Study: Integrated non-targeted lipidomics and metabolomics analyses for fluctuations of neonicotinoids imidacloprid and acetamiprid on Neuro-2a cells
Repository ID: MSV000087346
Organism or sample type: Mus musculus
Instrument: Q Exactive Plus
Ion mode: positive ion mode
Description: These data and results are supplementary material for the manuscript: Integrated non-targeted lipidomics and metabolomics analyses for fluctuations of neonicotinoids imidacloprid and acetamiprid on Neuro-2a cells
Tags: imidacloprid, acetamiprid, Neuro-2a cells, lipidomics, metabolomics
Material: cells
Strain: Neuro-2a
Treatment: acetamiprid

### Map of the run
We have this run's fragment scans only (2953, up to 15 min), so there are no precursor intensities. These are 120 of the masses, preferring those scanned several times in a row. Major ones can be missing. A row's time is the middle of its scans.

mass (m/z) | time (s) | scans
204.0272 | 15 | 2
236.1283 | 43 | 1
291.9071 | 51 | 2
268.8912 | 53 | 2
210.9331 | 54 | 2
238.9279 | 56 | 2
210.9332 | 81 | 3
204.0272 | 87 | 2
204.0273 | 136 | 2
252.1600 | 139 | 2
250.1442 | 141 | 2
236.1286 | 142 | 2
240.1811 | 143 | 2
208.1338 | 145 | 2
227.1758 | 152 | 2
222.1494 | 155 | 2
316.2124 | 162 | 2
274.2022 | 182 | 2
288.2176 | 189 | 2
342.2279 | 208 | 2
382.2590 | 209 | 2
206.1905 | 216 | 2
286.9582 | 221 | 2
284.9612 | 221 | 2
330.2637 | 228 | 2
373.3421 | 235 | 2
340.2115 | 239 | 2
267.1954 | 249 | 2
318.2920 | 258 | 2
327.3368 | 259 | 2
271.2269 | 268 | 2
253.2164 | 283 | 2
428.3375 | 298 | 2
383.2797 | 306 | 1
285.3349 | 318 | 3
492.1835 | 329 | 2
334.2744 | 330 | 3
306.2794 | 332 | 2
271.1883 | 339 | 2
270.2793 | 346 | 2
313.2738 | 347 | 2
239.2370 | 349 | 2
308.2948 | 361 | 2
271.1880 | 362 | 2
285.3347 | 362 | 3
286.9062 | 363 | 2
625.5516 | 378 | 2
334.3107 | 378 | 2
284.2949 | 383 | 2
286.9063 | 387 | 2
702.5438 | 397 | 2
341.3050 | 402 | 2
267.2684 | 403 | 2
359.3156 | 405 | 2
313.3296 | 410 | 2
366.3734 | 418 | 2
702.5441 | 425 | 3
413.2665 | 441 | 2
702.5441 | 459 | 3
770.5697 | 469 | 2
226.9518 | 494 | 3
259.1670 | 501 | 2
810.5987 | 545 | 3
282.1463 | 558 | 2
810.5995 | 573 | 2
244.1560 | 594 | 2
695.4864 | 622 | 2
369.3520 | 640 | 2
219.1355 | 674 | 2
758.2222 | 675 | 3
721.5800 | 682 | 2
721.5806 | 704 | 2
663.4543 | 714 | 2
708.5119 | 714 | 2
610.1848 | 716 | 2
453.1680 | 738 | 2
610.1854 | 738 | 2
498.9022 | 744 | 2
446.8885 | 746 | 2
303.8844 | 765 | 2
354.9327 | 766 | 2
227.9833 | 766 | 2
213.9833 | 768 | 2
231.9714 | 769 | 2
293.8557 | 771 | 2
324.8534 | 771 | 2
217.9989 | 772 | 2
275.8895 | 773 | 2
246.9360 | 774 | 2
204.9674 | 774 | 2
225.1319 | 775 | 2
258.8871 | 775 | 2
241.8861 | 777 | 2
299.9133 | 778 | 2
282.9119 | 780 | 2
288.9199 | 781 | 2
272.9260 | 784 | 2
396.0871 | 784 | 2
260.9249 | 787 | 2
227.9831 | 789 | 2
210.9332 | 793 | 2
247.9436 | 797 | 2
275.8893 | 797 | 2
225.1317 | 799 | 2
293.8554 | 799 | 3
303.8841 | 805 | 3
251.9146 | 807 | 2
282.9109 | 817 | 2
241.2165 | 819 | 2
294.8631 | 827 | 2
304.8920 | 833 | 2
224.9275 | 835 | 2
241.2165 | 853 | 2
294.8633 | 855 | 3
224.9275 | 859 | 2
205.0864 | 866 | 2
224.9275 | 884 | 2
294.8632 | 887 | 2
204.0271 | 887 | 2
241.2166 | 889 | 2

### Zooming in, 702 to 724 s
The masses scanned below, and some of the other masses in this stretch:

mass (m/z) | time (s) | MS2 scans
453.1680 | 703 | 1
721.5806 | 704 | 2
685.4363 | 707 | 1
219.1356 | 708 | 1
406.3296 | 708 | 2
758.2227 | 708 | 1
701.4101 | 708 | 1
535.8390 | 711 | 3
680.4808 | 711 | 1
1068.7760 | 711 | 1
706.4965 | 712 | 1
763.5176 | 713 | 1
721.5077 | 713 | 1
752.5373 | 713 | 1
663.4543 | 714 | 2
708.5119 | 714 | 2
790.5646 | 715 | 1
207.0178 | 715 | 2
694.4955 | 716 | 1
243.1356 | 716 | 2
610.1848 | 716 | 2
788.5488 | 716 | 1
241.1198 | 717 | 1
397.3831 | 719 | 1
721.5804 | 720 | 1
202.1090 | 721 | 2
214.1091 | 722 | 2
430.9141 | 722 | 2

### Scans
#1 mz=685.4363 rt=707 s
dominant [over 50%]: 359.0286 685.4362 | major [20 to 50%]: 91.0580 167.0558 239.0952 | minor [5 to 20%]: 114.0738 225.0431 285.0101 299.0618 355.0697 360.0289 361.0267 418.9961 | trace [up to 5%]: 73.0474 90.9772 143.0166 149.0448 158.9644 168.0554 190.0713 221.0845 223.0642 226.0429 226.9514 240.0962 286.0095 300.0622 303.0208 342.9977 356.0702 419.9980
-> Likely siloxane background ion. This scan alone may not settle the call. Estimated probability 0.93.

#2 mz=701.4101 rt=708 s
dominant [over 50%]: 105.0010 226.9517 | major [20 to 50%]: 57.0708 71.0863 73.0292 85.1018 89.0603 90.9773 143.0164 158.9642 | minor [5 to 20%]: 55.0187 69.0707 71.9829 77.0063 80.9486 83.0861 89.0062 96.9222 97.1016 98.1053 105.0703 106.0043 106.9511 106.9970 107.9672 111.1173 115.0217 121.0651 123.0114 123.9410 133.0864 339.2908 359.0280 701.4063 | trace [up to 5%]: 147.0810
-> Best ion formula, uncertain: C42H63KO4P+. Another ion of the same compound would help confirm this. Some main peaks are unassigned, so the spectrum may be mixed.

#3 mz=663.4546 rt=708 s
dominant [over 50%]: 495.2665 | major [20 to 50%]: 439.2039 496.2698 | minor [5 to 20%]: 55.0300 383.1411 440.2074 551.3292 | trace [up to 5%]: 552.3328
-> Likely Tris(2,4-di-tert-butylphenyl)phosphate, CC(C)(C)c1ccc(OP(=O)(Oc2ccc(C(C)(C)C)cc2C(C)(C)C)Oc2ccc(C(C)(C)C)cc2C(C)(C)C)c(C(C)(C)C)c1 (C42H63O4P, [M+H]+). Estimated probability 0.82. Likely class: Organic phosphoric acids and derivatives.
Fragment ions:
551.3292 = C34H48O4P+
495.2665 = C30H40O4P+
439.2039 = C26H32O4P+
383.1411 = C22H24O4P+
Candidates for C42H63O4P [M+H]+, with the chance of each:
82% Tris(2,4-di-tert-butylphenyl)phosphate, CC(C)(C)c1ccc(OP(=O)(Oc2ccc(C(C)(C)C)cc2C(C)(C)C)Oc2ccc(C(C)(C)C)cc2C(C)(C)C)c(C(C)(C)C)c1
18% not listed

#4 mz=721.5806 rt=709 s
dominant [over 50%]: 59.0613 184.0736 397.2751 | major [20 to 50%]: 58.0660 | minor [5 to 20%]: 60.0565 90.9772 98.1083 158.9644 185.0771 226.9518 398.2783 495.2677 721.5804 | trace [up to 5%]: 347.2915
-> Fragments with one fitting formula: 59.0613 C2H7N2+, 58.0660 C3H8N+.

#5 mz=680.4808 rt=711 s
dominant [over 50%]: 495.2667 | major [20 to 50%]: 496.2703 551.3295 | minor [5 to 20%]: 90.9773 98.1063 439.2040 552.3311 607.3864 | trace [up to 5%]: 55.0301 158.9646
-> Appears at about the same time as scan 3, and the two masses fit one molecule, C42H63O4P, as [M+H]+ there and [M+NH4]+ here. [M+NH4]+ of C42H63O4P; a weak lead is Tris(2,4-di-tert-butylphenyl)phosphate, CC(C)(C)c1ccc(OP(=O)(Oc2ccc(C(C)(C)C)cc2C(C)(C)C)Oc2ccc(C(C)(C)C)cc2C(C)(C)C)c(C(C)(C)C)c1 or something close to it. Estimated probability 0.64.
Fragment ions:
551.3295 = C34H48O4P+
495.2667 = C30H40O4P+
439.2040 = C26H32O4P+
Candidates for C42H63O4P [M+NH4]+, with the chance of each:
43% Tris(2,4-di-tert-butylphenyl)phosphate, CC(C)(C)c1ccc(OP(=O)(Oc2ccc(C(C)(C)C)cc2C(C)(C)C)Oc2ccc(C(C)(C)C)cc2C(C)(C)C)c(C(C)(C)C)c1
5% tris(3,5-ditert-butylphenyl) phosphate, CC(C)(C)c1cc(OP(=O)(Oc2cc(C(C)(C)C)cc(C(C)(C)C)c2)Oc2cc(C(C)(C)C)cc(C(C)(C)C)c2)cc(C(C)(C)C)c1
52% not listed

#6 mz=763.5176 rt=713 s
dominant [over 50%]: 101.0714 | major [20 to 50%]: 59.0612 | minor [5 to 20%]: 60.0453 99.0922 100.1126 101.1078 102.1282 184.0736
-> Fragments with one fitting formula: 102.1282 C6H16N+, 101.1078 C5H13N2+, 101.0714 C4H9N2O+, 100.1126 C6H14N+, 99.0922 C5H11N2+, 60.0453 C2H6NO+, 59.0612 C2H7N2+.

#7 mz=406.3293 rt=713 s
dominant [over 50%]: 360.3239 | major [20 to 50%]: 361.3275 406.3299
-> Best ion formula, uncertain: C23H45NNaO3+. Estimated probability 0.52.
Fragment ions:
406.3299 = C23H45NNaO3+ (precursor)
360.3239 = C22H43NNaO+ (CH2O2 lost)
Candidates for C23H45NO3 [M+Na]+, with the chance of each:
26% Serinolamide A, CCCCCCCCCCCCCC=CCCC(=O)N(C)C(CO)COC
74% not listed

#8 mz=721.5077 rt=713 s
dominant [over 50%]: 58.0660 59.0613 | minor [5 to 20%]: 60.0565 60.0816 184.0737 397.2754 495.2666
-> Fragments with one fitting formula: 60.0816 C3H10N+, 59.0613 C2H7N2+, 58.0660 C3H8N+.

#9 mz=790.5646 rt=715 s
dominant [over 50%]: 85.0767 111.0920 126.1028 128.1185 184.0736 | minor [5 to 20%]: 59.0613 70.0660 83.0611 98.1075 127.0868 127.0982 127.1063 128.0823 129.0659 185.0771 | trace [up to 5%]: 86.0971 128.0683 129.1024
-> Fragments with one fitting formula: 129.0659 C5H9N2O2+, 128.1185 C6H14N3+, 128.0823 C5H10N3O+, 127.0982 C5H11N4+, 126.1028 C6H12N3+, 111.0920 C6H11N2+, 85.0767 C4H9N2+, 83.0611 C4H7N2+, 70.0660 C4H8N+, 59.0613 C2H7N2+. Commonly read as 70.0660 (proline immonium), though other structures fit.

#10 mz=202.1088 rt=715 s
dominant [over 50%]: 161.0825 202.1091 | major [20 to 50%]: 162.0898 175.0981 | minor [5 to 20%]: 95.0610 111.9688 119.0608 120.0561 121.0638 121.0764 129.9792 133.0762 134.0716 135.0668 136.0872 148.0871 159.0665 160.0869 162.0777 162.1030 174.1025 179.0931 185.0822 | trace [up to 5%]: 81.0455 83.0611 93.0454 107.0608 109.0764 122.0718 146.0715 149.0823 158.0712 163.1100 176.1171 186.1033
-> Composition C10H12N5+; not identified further. This scan alone may not settle the call. Estimated probability 0.97.
Fragment ions:
202.1091 = C10H12N5+ (precursor)
185.0822 = C10H9N4+ (NH3 lost)
175.0981 = C9H11N4+ (HCN lost)
162.1030 = C9H12N3+ (CN2 lost)
162.0898 = C8H10N4+•
162.0777 = C7H8N5+ (C3H4 lost)
161.0825 = C8H9N4+ (C2H3N lost)
160.0869 = C9H10N3+ (CH2N2 lost)
159.0665 = C8H7N4+ (C2H5N lost)
158.0712 = C9H8N3+ (CH4N2 lost)
149.0823 = C7H9N4+ (C3H3N lost)
148.0871 = C8H10N3+ (C2H2N2 lost)
146.0715 = C8H8N3+ (C2H4N2 lost)
136.0872 = C7H10N3+ (C3H2N2 lost)
135.0668 = C6H7N4+ (C4H5N lost)
134.0716 = C7H8N3+ (C3H4N2 lost)
133.0762 = C8H9N2+ (C2H3N3 lost)
122.0718 = C6H8N3+ (C4H4N2 lost)
121.0764 = C7H9N2+ (C3H3N3 lost)
120.0561 = C6H6N3+ (C4H6N2 lost)
119.0608 = C7H7N2+ (C3H5N3 lost)
109.0764 = C6H9N2+ (C4H3N3 lost)
107.0608 = C6H7N2+ (C4H5N3 lost)
95.0610 = C5H7N2+
93.0454 = C5H5N2+
83.0611 = C4H7N2+
81.0455 = C4H5N2+

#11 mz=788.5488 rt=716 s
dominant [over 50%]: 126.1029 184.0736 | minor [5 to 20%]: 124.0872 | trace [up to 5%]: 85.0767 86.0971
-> Likely the lipid PS 36:2 (C42H78NO10P, [M+H]+). This scan alone may not settle the call. Estimated probability 0.73.
Fragment ions:
184.0736 = C5H15NO4P+
86.0971 = C5H12N+

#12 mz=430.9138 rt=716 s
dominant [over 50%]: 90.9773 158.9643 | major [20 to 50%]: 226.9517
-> Likely salt cluster ion. Estimated probability 0.84.

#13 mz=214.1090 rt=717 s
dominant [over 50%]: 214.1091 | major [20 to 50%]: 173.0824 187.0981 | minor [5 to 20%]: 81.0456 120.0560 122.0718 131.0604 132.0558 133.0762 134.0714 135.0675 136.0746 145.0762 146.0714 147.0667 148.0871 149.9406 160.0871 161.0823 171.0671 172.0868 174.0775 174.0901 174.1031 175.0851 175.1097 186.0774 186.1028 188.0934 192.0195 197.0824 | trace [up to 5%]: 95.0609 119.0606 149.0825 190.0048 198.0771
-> Best ion formula, uncertain: C11H12N5+. This scan alone may not settle the call. Estimated probability 0.82.
Fragment ions:
214.1091 = C11H12N5+ (precursor)
197.0824 = C11H9N4+ (NH3 lost)
188.0934 = C9H10N5+ (C2H2 lost)
187.0981 = C10H11N4+ (HCN lost)
186.0774 = C9H8N5+ (C2H4 lost)
175.0851 = C8H9N5+•
174.1031 = C10H12N3+ (CN2 lost)
174.0901 = C9H10N4+•
174.0775 = C8H8N5+ (C3H4 lost)
173.0824 = C9H9N4+ (C2H3N lost)
172.0868 = C10H10N3+ (CH2N2 lost)
171.0671 = C9H7N4+ (C2H5N lost)
161.0823 = C8H9N4+ (C3H3N lost)
160.0871 = C9H10N3+ (C2H2N2 lost)
149.0825 = C7H9N4+ (C4H3N lost)
148.0871 = C8H10N3+ (C3H2N2 lost)
147.0667 = C7H7N4+ (C4H5N lost)
146.0714 = C8H8N3+ (C3H4N2 lost)
145.0762 = C9H9N2+ (C2H3N3 lost)
136.0746 = C6H8N4+•
135.0675 = C6H7N4+ (C5H5N lost)
134.0714 = C7H8N3+ (C4H4N2 lost)
133.0762 = C8H9N2+ (C3H3N3 lost)
132.0558 = C7H6N3+ (C4H6N2 lost)
131.0604 = C8H7N2+ (C3H5N3 lost)
122.0718 = C6H8N3+ (C5H4N2 lost)
120.0560 = C6H6N3+ (C5H6N2 lost)
119.0606 = C7H7N2+ (C4H5N3 lost)
95.0609 = C5H7N2+
81.0456 = C4H5N2+

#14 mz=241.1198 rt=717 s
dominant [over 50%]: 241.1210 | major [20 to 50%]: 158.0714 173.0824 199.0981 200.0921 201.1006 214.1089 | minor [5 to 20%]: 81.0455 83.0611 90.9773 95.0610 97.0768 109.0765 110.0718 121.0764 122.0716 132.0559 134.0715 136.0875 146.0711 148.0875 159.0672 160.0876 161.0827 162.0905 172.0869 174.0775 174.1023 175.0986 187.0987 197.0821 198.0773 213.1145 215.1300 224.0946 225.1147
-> Neutral losses: NH3 to 224.0946, HCN to 214.1089, C6H10O4 to 95.0610. Fragments with one fitting formula: 174.1023 C10H12N3+, 172.0869 C10H10N3+, 160.0876 C9H10N3+, 158.0714 C9H8N3+, 148.0875 C8H10N3+, 146.0711 C8H8N3+, 134.0715 C7H8N3+, 132.0559 C7H6N3+, 121.0764 C7H9N2+, 109.0765 C6H9N2+, 97.0768 C5H9N2+, 95.0610 C5H7N2+, 83.0611 C4H7N2+, 81.0455 C4H5N2+.

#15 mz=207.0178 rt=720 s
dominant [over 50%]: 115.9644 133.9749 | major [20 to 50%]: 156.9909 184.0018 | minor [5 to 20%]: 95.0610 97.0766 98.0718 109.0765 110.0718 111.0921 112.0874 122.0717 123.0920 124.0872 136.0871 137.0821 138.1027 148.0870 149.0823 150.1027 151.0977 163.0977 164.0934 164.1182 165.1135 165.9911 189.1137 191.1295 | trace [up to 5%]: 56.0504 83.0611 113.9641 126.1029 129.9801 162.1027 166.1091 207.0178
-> Fragments with one fitting formula: 95.0610 C5H7N2+.

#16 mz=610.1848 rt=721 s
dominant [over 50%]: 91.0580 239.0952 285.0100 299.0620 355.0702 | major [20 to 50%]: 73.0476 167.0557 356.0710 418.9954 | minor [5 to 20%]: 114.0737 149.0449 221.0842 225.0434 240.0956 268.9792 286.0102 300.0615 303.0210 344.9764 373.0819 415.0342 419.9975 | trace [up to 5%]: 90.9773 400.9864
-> Likely siloxane background ion. Estimated probability 0.95.

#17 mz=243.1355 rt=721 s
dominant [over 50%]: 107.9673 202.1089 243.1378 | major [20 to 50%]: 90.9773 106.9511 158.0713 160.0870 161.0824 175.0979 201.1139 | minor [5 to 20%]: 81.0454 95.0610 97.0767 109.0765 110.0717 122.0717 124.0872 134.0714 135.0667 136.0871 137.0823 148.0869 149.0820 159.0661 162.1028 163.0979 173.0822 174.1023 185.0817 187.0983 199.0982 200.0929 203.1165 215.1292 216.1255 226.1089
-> Composition C12H15N6+; not identified further. Another ion of the same compound would help confirm this. Estimated probability 0.93.
Fragment ions:
243.1378 = C12H15N6+ (precursor)
226.1089 = C12H12N5+ (NH3 lost)
216.1255 = C11H14N5+ (HCN lost)
203.1165 = C10H13N5+•
202.1089 = C10H12N5+ (C2H3N lost)
201.1139 = C11H13N4+ (CH2N2 lost)
200.0929 = C10H10N5+ (C2H5N lost)
199.0982 = C11H11N4+ (CH4N2 lost)
187.0983 = C10H11N4+ (C2H4N2 lost)
175.0979 = C9H11N4+ (C3H4N2 lost)
174.1023 = C10H12N3+ (C2H3N3 lost)
173.0822 = C9H9N4+ (C3H6N2 lost)
163.0979 = C8H11N4+ (C4H4N2 lost)
162.1028 = C9H12N3+ (C3H3N3 lost)
161.0824 = C8H9N4+ (C4H6N2 lost)
160.0870 = C9H10N3+ (C3H5N3 lost)
158.0713 = C9H8N3+ (C3H7N3 lost)
149.0820 = C7H9N4+ (C5H6N2 lost)
148.0869 = C8H10N3+ (C4H5N3 lost)
137.0823 = C6H9N4+
136.0871 = C7H10N3+
135.0667 = C6H7N4+
134.0714 = C7H8N3+
124.0872 = C6H10N3+
122.0717 = C6H8N3+
110.0717 = C5H8N3+
109.0765 = C6H9N2+
97.0767 = C5H9N2+
95.0610 = C5H7N2+
81.0454 = C4H5N2+

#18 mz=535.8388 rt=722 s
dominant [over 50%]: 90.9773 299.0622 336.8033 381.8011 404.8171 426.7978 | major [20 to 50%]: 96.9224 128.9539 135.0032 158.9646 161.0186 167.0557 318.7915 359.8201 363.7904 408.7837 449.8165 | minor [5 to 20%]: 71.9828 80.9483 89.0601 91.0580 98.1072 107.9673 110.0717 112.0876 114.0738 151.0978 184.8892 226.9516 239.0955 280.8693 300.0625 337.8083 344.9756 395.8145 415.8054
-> Likely inorganic or metal-containing ion. Estimated probability 0.80.

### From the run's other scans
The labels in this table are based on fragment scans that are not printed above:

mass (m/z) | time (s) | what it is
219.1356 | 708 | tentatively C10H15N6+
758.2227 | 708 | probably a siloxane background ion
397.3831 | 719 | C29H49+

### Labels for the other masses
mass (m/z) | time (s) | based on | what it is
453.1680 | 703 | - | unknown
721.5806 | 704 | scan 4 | unknown
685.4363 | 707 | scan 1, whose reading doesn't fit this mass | unknown
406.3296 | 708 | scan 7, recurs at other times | tentatively C23H45NNaO3+ (perhaps background, or a peak's tail)
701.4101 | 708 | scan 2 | tentatively C42H63KO4P+ (the spectrum may be mixed)
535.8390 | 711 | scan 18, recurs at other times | probably an inorganic or metal-containing ion (perhaps background, or a peak's tail)
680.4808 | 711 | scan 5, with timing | probably [M+NH4]+ of the molecule that gives 663.4543 (likely Tris(2,4-di-tert-butylphenyl)phosphate), usually a lab contaminant
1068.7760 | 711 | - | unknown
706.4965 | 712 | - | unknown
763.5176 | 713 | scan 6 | unknown
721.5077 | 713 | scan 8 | unknown
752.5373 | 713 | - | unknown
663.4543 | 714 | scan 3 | likely Tris(2,4-di-tert-butylphenyl)phosphate, C42H63O4P [M+H]+, usually a lab contaminant
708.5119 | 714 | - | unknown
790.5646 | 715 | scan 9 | unknown
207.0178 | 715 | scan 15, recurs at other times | unknown (perhaps background, or a peak's tail)
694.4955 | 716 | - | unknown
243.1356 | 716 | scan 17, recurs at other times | probably C12H15N6+ (perhaps background, or a peak's tail)
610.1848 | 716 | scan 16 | probably a siloxane background ion
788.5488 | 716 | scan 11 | likely PS 36:2, C42H78NO10P [M+H]+
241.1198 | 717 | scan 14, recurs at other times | unknown (perhaps background, or a peak's tail)
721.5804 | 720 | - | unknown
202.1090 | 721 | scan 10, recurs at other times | probably C10H12N5+ (perhaps background, or a peak's tail)
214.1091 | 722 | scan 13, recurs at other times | tentatively C11H12N5+ (perhaps background, or a peak's tail)
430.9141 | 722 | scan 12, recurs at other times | probably a salt cluster ion (perhaps background, or a peak's tail)

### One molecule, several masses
- At 714 s, 2 masses probably come from one molecule, likely Tris(2,4-di-tert-butylphenyl)phosphate (C42H63O4P), usually a lab contaminant: 663.4543 [M+H]+ and 680.4808 [M+NH4]+.